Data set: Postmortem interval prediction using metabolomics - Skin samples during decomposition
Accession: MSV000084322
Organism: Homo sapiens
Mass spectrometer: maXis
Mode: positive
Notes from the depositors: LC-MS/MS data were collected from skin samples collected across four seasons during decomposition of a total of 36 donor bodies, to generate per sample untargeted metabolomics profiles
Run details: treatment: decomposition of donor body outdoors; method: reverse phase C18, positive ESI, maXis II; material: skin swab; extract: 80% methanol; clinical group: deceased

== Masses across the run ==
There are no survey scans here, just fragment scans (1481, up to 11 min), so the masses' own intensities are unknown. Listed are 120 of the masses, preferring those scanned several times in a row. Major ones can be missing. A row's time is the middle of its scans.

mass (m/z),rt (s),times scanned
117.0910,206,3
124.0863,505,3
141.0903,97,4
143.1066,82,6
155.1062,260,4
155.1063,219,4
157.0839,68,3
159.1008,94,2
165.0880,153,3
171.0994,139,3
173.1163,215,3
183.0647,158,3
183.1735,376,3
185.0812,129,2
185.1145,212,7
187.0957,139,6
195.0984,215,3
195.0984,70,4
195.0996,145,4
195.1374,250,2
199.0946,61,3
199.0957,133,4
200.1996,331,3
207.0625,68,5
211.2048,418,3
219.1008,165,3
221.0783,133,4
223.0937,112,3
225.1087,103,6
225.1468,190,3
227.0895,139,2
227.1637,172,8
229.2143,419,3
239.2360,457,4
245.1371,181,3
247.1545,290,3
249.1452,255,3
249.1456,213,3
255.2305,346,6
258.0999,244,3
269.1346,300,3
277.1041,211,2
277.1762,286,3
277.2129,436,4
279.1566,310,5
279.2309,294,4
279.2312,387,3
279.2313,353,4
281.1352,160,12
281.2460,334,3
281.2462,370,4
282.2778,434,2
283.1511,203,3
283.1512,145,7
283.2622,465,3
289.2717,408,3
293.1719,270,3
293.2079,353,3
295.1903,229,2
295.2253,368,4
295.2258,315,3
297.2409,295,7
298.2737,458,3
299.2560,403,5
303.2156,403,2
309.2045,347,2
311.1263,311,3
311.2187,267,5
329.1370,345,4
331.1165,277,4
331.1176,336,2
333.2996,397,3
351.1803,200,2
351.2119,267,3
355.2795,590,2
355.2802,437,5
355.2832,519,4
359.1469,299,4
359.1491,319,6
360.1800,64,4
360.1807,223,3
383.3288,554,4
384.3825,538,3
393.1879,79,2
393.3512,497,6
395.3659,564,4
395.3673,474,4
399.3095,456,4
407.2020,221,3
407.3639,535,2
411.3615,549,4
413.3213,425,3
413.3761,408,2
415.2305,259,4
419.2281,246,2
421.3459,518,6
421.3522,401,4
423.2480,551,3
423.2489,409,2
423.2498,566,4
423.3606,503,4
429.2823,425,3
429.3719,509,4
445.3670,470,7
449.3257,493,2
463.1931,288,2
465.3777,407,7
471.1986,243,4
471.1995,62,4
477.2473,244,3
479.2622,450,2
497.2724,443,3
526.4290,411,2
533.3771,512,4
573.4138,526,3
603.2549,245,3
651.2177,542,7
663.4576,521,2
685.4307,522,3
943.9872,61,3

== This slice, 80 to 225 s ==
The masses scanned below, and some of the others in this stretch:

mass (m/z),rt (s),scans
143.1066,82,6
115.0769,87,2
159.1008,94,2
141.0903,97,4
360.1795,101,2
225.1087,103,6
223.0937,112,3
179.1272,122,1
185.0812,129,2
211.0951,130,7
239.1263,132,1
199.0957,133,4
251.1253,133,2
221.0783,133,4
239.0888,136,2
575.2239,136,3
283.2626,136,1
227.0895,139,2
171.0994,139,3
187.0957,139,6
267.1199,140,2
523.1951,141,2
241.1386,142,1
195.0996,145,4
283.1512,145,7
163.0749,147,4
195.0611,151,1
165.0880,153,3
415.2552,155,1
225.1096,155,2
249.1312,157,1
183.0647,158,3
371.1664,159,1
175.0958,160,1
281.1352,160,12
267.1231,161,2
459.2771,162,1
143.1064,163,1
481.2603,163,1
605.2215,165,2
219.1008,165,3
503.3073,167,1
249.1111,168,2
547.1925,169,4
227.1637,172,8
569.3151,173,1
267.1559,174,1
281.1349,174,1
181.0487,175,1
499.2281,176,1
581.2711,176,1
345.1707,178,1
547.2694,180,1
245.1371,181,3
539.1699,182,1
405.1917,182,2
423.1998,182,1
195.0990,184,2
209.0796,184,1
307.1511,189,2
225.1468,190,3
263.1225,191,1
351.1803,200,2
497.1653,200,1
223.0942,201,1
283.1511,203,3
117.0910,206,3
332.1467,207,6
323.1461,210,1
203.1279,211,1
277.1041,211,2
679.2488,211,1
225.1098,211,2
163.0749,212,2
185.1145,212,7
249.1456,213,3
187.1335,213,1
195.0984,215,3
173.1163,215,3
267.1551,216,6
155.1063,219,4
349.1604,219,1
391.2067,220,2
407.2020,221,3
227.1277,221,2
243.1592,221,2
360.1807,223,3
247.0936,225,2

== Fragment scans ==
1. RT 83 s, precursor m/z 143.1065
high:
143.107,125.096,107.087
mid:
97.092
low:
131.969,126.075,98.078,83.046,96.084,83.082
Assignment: Ion C8H15O2+, likely [M+H]+ of C8H14O2; structure open. (p = 0.90).
Structure candidates for C8H14O2 [M+H]+, most likely first:
  gamma-Octanolactone, CCCCC1CCC(=O)O1: 18%
  Cyclohexyl acetate, CC(=O)OC1CCCCC1: 15%
  hex-2-enyl acetate, CCCC=CCOC(C)=O: 8%
  Octane-2,3-dione, CCCCCC(=O)C(C)=O: 8%
  something else: 51%
Annotated peaks:
  107.087 C8H11+ loss of 2 H2O
  125.096 C8H13O+ loss of H2O
  143.107 C8H15O2+ precursor

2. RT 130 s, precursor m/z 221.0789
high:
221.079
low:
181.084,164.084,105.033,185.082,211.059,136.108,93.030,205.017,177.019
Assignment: Ion formula probably C10H14NaO4+. This ion alone may not settle the call. (p = 0.88).
Annotated peaks:
  93.030 C4H6NaO+ loss of C6H8O3
  105.033 C7H5O+
  185.082 C9H13O4+ loss of CHNa
  221.079 C10H14NaO4+ precursor

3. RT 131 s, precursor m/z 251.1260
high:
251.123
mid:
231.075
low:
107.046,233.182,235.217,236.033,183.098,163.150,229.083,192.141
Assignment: Ion formula probably C12H20NaO4+. This ion alone may not settle the call.

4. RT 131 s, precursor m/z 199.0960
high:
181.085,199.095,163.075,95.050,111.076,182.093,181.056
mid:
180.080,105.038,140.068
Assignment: Ion formula probably C10H15O4+. (p = 0.80).
Structure candidates for C10H14O4 [M+H]+, most likely first:
  Cephalosporolide F, CC1CCC2(CC3OC(=O)CC3O2)O1: 4%
  CCCC(O)=C1C(=O)CC(O)CC1=O: 4%
  4-methyl-5-(5-oxooxolan-2-ylidene)pentanoic acid, CC(C=C1CCC(=O)O1)CCC(=O)O: 3%
  something else: 89%
Annotated peaks:
  95.050 C6H7O+ loss of C4H8O3
  163.075 C10H11O2+ loss of 2 H2O
  181.085 C10H13O3+ loss of H2O
  199.095 C10H15O4+ precursor

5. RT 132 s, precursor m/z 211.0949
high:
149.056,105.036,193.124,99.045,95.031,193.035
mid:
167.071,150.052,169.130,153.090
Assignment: Ion formula C11H15O4+; adduct and structure open. This scan alone may not settle the call. Some main peaks are unassigned, so the spectrum may be mixed.

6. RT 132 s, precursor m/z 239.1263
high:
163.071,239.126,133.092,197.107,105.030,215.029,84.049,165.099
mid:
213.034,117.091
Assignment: Ion formula C13H19O4+; adduct and structure open. This scan alone may not settle the call. Some main peaks are unassigned, so the spectrum may be mixed.

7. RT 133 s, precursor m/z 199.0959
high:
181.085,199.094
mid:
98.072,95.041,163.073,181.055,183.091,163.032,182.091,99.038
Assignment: Ion C10H15O4+, likely [M+H]+ of C10H14O4; structure open. (p = 0.79).
Annotated peaks:
  181.085 C10H13O3+ loss of H2O
  199.094 C10H15O4+ precursor

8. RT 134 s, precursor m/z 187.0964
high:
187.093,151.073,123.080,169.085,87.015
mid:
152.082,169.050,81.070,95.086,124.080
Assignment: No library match. No confident formula. Mass differences fit H2O to 169.085, CH2O2 + H2O to 123.080. Small ions: 95.086 C7H11+.

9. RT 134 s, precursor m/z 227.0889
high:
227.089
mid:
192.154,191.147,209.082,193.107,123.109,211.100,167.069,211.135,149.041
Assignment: Ion formula C11H15O5+; adduct and structure open. This scan alone may not settle the call.

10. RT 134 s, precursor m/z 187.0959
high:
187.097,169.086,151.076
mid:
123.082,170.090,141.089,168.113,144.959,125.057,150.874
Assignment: Ion C9H15O4+, likely [M+H]+ of C9H14O4; structure open. (p = 0.78).
Annotated peaks:
  151.076 C9H11O2+ loss of 2 H2O
  169.086 C9H13O3+ loss of H2O
  187.097 C9H15O4+ precursor

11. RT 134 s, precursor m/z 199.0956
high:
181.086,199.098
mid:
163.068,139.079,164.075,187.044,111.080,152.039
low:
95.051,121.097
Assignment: Ion formula probably C10H15O4+. (p = 0.73).
Annotated peaks:
  95.051 C6H7O+ loss of C4H8O3
  111.080 C7H11O+ loss of C3H4O3
  181.086 C10H13O3+ loss of H2O
  199.098 C10H15O4+ precursor

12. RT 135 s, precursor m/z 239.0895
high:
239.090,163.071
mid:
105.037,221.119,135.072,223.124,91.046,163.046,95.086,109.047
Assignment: Ion formula probably C12H15O5+. This scan alone may not settle the call.

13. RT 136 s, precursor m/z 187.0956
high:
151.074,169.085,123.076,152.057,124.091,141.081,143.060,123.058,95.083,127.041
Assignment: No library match. No confident formula. Mass differences fit H2O to 169.085, 2 H2O to 151.074.

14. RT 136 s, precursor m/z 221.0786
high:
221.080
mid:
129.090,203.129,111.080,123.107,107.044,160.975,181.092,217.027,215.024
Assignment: Appears at about the same time as scan 7, and together they fit one molecule, C10H14O4, as [M+H]+ there and [M+Na]+ here. So this ion is probably C10H14NaO4+.

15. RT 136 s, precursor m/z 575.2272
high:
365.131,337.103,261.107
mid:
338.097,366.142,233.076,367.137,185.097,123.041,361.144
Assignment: Ion formula probably C31H36NaO9+. This scan alone may not settle the call. Some main peaks are unassigned, so the spectrum may be mixed.

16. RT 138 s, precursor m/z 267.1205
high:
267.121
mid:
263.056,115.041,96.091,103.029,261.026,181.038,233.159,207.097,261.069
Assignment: Ion formula probably C14H19O5+. This scan alone may not settle the call.

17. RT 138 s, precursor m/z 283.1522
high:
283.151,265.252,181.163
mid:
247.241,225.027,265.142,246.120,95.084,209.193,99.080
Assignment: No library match. No confident formula. Mass differences fit H2O to 265.142.

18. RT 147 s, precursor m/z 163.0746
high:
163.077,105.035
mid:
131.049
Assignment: Ion formula C10H11O2+; adduct and structure open. (p = 0.99).
Annotated peaks:
  105.035 C7H5O+ loss of C3H6O
  131.049 C9H7O+ loss of CH4O
  163.077 C10H11O2+ precursor

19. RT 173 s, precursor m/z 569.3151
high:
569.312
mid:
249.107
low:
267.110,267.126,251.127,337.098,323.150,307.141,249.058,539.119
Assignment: Ion formula probably C24H50NaO13+. This ion alone may not settle the call.

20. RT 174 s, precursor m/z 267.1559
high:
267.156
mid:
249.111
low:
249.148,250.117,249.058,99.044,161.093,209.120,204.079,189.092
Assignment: Ion formula C13H24NaO4+; adduct and structure open.

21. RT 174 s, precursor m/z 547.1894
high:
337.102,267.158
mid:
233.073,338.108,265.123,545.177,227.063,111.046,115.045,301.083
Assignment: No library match. Tentative formulas, best first: C26H31N2O11+ 0.08. Small ions: 111.046 C6H7O2+.

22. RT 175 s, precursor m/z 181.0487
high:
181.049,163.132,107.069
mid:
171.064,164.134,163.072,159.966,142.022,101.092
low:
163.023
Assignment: Ion formula probably C9H9O4+. This scan alone may not settle the call.

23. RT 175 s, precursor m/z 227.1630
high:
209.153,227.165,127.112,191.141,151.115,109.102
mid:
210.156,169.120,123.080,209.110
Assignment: Ion C13H23O3+, likely [M+H]+ of C13H22O3; structure open. (p = 0.90).
Annotated peaks:
  109.102 C8H13+ loss of C5H10O3
  123.080 C8H11O+ loss of C5H12O2
  127.112 C8H15O+ loss of C5H8O2
  191.141 C13H19O+ loss of 2 H2O
  209.153 C13H21O2+ loss of H2O
  227.165 C13H23O3+ precursor

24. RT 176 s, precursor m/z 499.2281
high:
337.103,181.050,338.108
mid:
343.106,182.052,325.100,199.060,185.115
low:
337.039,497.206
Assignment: Ion formula probably C26H36NaO8+. This ion alone may not settle the call. (p = 0.59).
Annotated peaks:
  181.050 C9H9O4+
  185.115 C8H18NaO3+
  199.060 C9H11O5+
  337.103 C18H18NaO5+ loss of C8H18O3

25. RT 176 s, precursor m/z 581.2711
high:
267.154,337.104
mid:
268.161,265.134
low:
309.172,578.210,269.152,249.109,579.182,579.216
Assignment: Ion formula probably C31H42NaO9+. This scan alone may not settle the call. (p = 0.72).
Annotated peaks:
  267.154 C13H24NaO4+
  309.172 C17H25O5+

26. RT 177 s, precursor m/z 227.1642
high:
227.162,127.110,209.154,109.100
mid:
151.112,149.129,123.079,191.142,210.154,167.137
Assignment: Ion formula C13H23O3+; adduct and structure open. (p = 1.00).
Annotated peaks:
  109.100 C8H13+ loss of C5H10O3
  123.079 C8H11O+ loss of C5H12O2
  127.110 C8H15O+ loss of C5H8O2
  151.112 C10H15O+ loss of C3H8O2
  191.142 C13H19O+ loss of 2 H2O
  209.154 C13H21O2+ loss of H2O
  227.162 C13H23O3+ precursor

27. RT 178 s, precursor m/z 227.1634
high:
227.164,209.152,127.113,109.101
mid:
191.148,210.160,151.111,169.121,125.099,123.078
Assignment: Ion C13H23O3+, likely [M+H]+ of C13H22O3; structure open. (p = 0.93).
Annotated peaks:
  109.101 C8H13+ loss of C5H10O3
  127.113 C8H15O+ loss of C5H8O2
  151.111 C10H15O+ loss of C3H8O2
  169.121 C10H17O2+ loss of C3H6O
  209.152 C13H21O2+ loss of H2O
  227.164 C13H23O3+ precursor

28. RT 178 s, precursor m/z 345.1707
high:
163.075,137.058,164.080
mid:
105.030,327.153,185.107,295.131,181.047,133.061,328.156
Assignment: Ion C20H25O5+, likely [M+H]+ of C20H24O5; structure open. (p = 0.83).
Annotated peaks:
  137.058 C8H9O2+
  163.075 C10H11O2+ loss of C10H14O3
  295.131 C19H19O3+

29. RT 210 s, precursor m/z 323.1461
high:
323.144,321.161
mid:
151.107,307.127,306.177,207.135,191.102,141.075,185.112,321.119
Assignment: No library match. No confident formula.

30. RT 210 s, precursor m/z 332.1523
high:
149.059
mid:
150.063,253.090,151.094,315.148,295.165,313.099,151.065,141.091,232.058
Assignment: Ion formula C18H22NO5+; adduct and structure open. This scan alone may not settle the call. (p = 0.91).
Annotated peaks:
  141.091 C8H13O2+ loss of C10H9NO3
  149.059 C9H9O2+ loss of C9H13NO3

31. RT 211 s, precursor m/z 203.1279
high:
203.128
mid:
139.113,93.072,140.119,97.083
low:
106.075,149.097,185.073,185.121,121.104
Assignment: Ion formula probably C10H19O4+.

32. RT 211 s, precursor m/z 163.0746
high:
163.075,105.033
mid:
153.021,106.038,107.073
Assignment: Ion C10H11O2+, likely [M+H]+ of C10H10O2; structure open. (p = 0.82).
Structure candidates for C10H10O2 [M+H]+, most likely first:
  Benzoylacetone, CC(=O)CC(=O)c1ccccc1: 30%
  Allyl benzoate, C=CCOC(=O)c1ccccc1: 12%
  1-(7-methoxycyclohepta-1,3,4,6-tetraen-1-yl)ethanone, COC1=CC=C=CC=C1C(C)=O: 8%
  something else: 50%
Annotated peaks:
  105.033 C7H5O+ loss of C3H6O
  163.075 C10H11O2+ precursor

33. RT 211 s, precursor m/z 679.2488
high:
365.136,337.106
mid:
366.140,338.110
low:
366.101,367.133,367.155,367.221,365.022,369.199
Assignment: Ion formula probably C35H35N8O5S+. This scan alone may not settle the call. (p = 0.65).
Structure candidates for C35H34N8O5S [M+H]+, most likely first:
  [C-]#[N+]C(=Cc1cc2c(s1)-c1ccc(N(C)CCOC(=O)NCc3ccc(COc4nc(N)nc5nc[nH]c45)cc3)cc1C2(C)C)C(=O)OC: 18%
  COC(=O)C(C#N)=Cc1cc2c(s1)-c1ccc(N(C)CCOC(=O)NCc3ccc(COc4nc(N)nc5nc[nH]c45)cc3)cc1C2(C)C: 10%
  something else: 72%

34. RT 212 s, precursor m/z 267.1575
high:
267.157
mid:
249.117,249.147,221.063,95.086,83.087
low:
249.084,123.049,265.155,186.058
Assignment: Ion formula probably C15H23O4+. This scan alone may not settle the call.

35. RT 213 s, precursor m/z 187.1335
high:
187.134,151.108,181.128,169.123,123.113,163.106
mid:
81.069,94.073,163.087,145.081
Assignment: Ion formula C10H19O3+; adduct and structure open. This scan alone may not settle the call. Some main peaks are unassigned, so the spectrum may be mixed.

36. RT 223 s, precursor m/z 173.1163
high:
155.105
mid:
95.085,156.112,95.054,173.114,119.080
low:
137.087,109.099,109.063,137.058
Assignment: Ion C9H17O3+, likely [M+H]+ of C9H16O3; structure open. This scan alone may not settle the call. (p = 0.90).
Structure candidates for C9H16O3 [M+H]+, most likely first:
  4-oxononanoic acid, CCCCCC(=O)CCC(=O)O: 18%
  6-(2-hydroxybutyl)oxan-2-one, CCC(O)CC1CCCC(=O)O1: 5%
  something else: 77%
Annotated peaks:
  95.085 C7H11+ loss of C2H6O3
  155.105 C9H15O2+ loss of H2O

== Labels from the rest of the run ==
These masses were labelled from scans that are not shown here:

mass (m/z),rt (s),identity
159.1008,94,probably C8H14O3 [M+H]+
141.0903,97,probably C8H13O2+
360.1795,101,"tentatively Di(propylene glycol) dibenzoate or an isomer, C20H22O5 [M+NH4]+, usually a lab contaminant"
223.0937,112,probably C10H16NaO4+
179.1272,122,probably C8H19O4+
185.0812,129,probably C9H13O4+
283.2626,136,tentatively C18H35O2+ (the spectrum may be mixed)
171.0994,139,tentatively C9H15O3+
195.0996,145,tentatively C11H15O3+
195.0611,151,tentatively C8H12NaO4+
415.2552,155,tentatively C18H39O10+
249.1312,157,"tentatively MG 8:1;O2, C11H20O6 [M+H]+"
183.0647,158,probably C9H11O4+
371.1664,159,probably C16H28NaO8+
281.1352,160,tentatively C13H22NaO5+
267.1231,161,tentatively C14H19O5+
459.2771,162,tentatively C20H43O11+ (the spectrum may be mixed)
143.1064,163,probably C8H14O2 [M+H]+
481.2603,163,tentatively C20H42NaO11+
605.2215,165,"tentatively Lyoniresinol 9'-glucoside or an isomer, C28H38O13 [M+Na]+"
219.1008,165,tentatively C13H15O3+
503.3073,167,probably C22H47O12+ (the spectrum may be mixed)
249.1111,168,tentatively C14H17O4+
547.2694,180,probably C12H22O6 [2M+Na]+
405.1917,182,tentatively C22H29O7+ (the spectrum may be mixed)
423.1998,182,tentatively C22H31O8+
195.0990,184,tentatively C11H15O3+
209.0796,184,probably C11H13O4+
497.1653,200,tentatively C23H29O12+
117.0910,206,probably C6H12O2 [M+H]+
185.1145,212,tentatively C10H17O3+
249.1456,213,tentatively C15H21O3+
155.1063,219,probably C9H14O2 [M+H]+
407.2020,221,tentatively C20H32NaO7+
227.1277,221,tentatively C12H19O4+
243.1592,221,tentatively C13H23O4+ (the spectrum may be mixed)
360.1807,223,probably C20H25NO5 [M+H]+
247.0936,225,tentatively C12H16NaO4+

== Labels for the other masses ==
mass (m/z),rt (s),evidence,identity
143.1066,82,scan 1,probably C8H14O2 [M+H]+
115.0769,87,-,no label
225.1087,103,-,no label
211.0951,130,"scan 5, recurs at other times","probably C11H15O4+ (the spectrum may be mixed) (perhaps background, or a peak's tail)"
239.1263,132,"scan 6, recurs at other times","probably C13H19O4+ (the spectrum may be mixed) (perhaps background, or a peak's tail)"
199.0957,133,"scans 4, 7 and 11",probably C10H14O4 [M+H]+
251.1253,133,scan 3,tentatively C12H20NaO4+
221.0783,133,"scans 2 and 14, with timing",probably [M+Na]+ of the molecule that gives 199.0957 (C10H14O4)
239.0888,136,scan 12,tentatively C12H15O5+
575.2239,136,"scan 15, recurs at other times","tentatively C31H36NaO9+ (the spectrum may be mixed) (perhaps background, or a peak's tail)"
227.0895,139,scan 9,probably C11H15O5+
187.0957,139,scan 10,probably C9H14O4 [M+H]+
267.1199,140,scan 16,tentatively C14H19O5+
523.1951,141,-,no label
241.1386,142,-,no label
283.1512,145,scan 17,no label
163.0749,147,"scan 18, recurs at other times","C10H11O2+ (perhaps background, or a peak's tail)"
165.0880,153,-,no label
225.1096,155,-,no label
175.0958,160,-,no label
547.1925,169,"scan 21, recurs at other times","no label (perhaps background, or a peak's tail)"
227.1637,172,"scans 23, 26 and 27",probably C13H22O3 [M+H]+
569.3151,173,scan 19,tentatively C24H50NaO13+
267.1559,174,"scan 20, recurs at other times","probably C13H24NaO4+ (perhaps background, or a peak's tail)"
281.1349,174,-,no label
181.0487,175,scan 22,tentatively C9H9O4+
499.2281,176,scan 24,tentatively C26H36NaO8+
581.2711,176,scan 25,tentatively C31H42NaO9+
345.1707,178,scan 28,probably C20H24O5 [M+H]+
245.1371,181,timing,probably [M+H-H2O]+ of the molecule that gives 547.2694 (C12H22O6)
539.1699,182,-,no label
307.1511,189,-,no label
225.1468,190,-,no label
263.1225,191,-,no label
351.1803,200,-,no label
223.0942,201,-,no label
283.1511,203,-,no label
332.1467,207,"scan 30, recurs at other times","probably C18H22NO5+ (perhaps background, or a peak's tail)"
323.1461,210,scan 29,no label
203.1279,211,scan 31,tentatively C10H19O4+
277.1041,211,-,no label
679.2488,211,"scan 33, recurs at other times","tentatively C35H35N8O5S+ (perhaps background, or a peak's tail)"
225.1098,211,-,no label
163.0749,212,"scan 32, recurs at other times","probably C10H10O2 [M+H]+ (perhaps background, or a peak's tail)"
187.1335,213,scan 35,probably C10H19O3+ (the spectrum may be mixed)
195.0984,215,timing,probably [M+Na]+ of the molecule that gives 173.1163 (C9H16O3)
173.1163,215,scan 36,probably C9H16O3 [M+H]+
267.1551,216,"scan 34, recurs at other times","tentatively C15H23O4+ (perhaps background, or a peak's tail)"
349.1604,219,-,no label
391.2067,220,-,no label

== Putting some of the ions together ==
- At 133 s, 2 masses probably come from one molecule, C10H14O4: 199.0957 [M+H]+ and 221.0783 [M+Na]+.
- At 180 s, 2 masses probably come from one molecule, C12H22O6: 547.2694 [2M+Na]+ and 245.1371 [M+H-H2O]+.
- At 215 s, 2 masses probably come from one molecule, C9H16O3: 173.1163 [M+H]+ and 195.0984 [M+Na]+.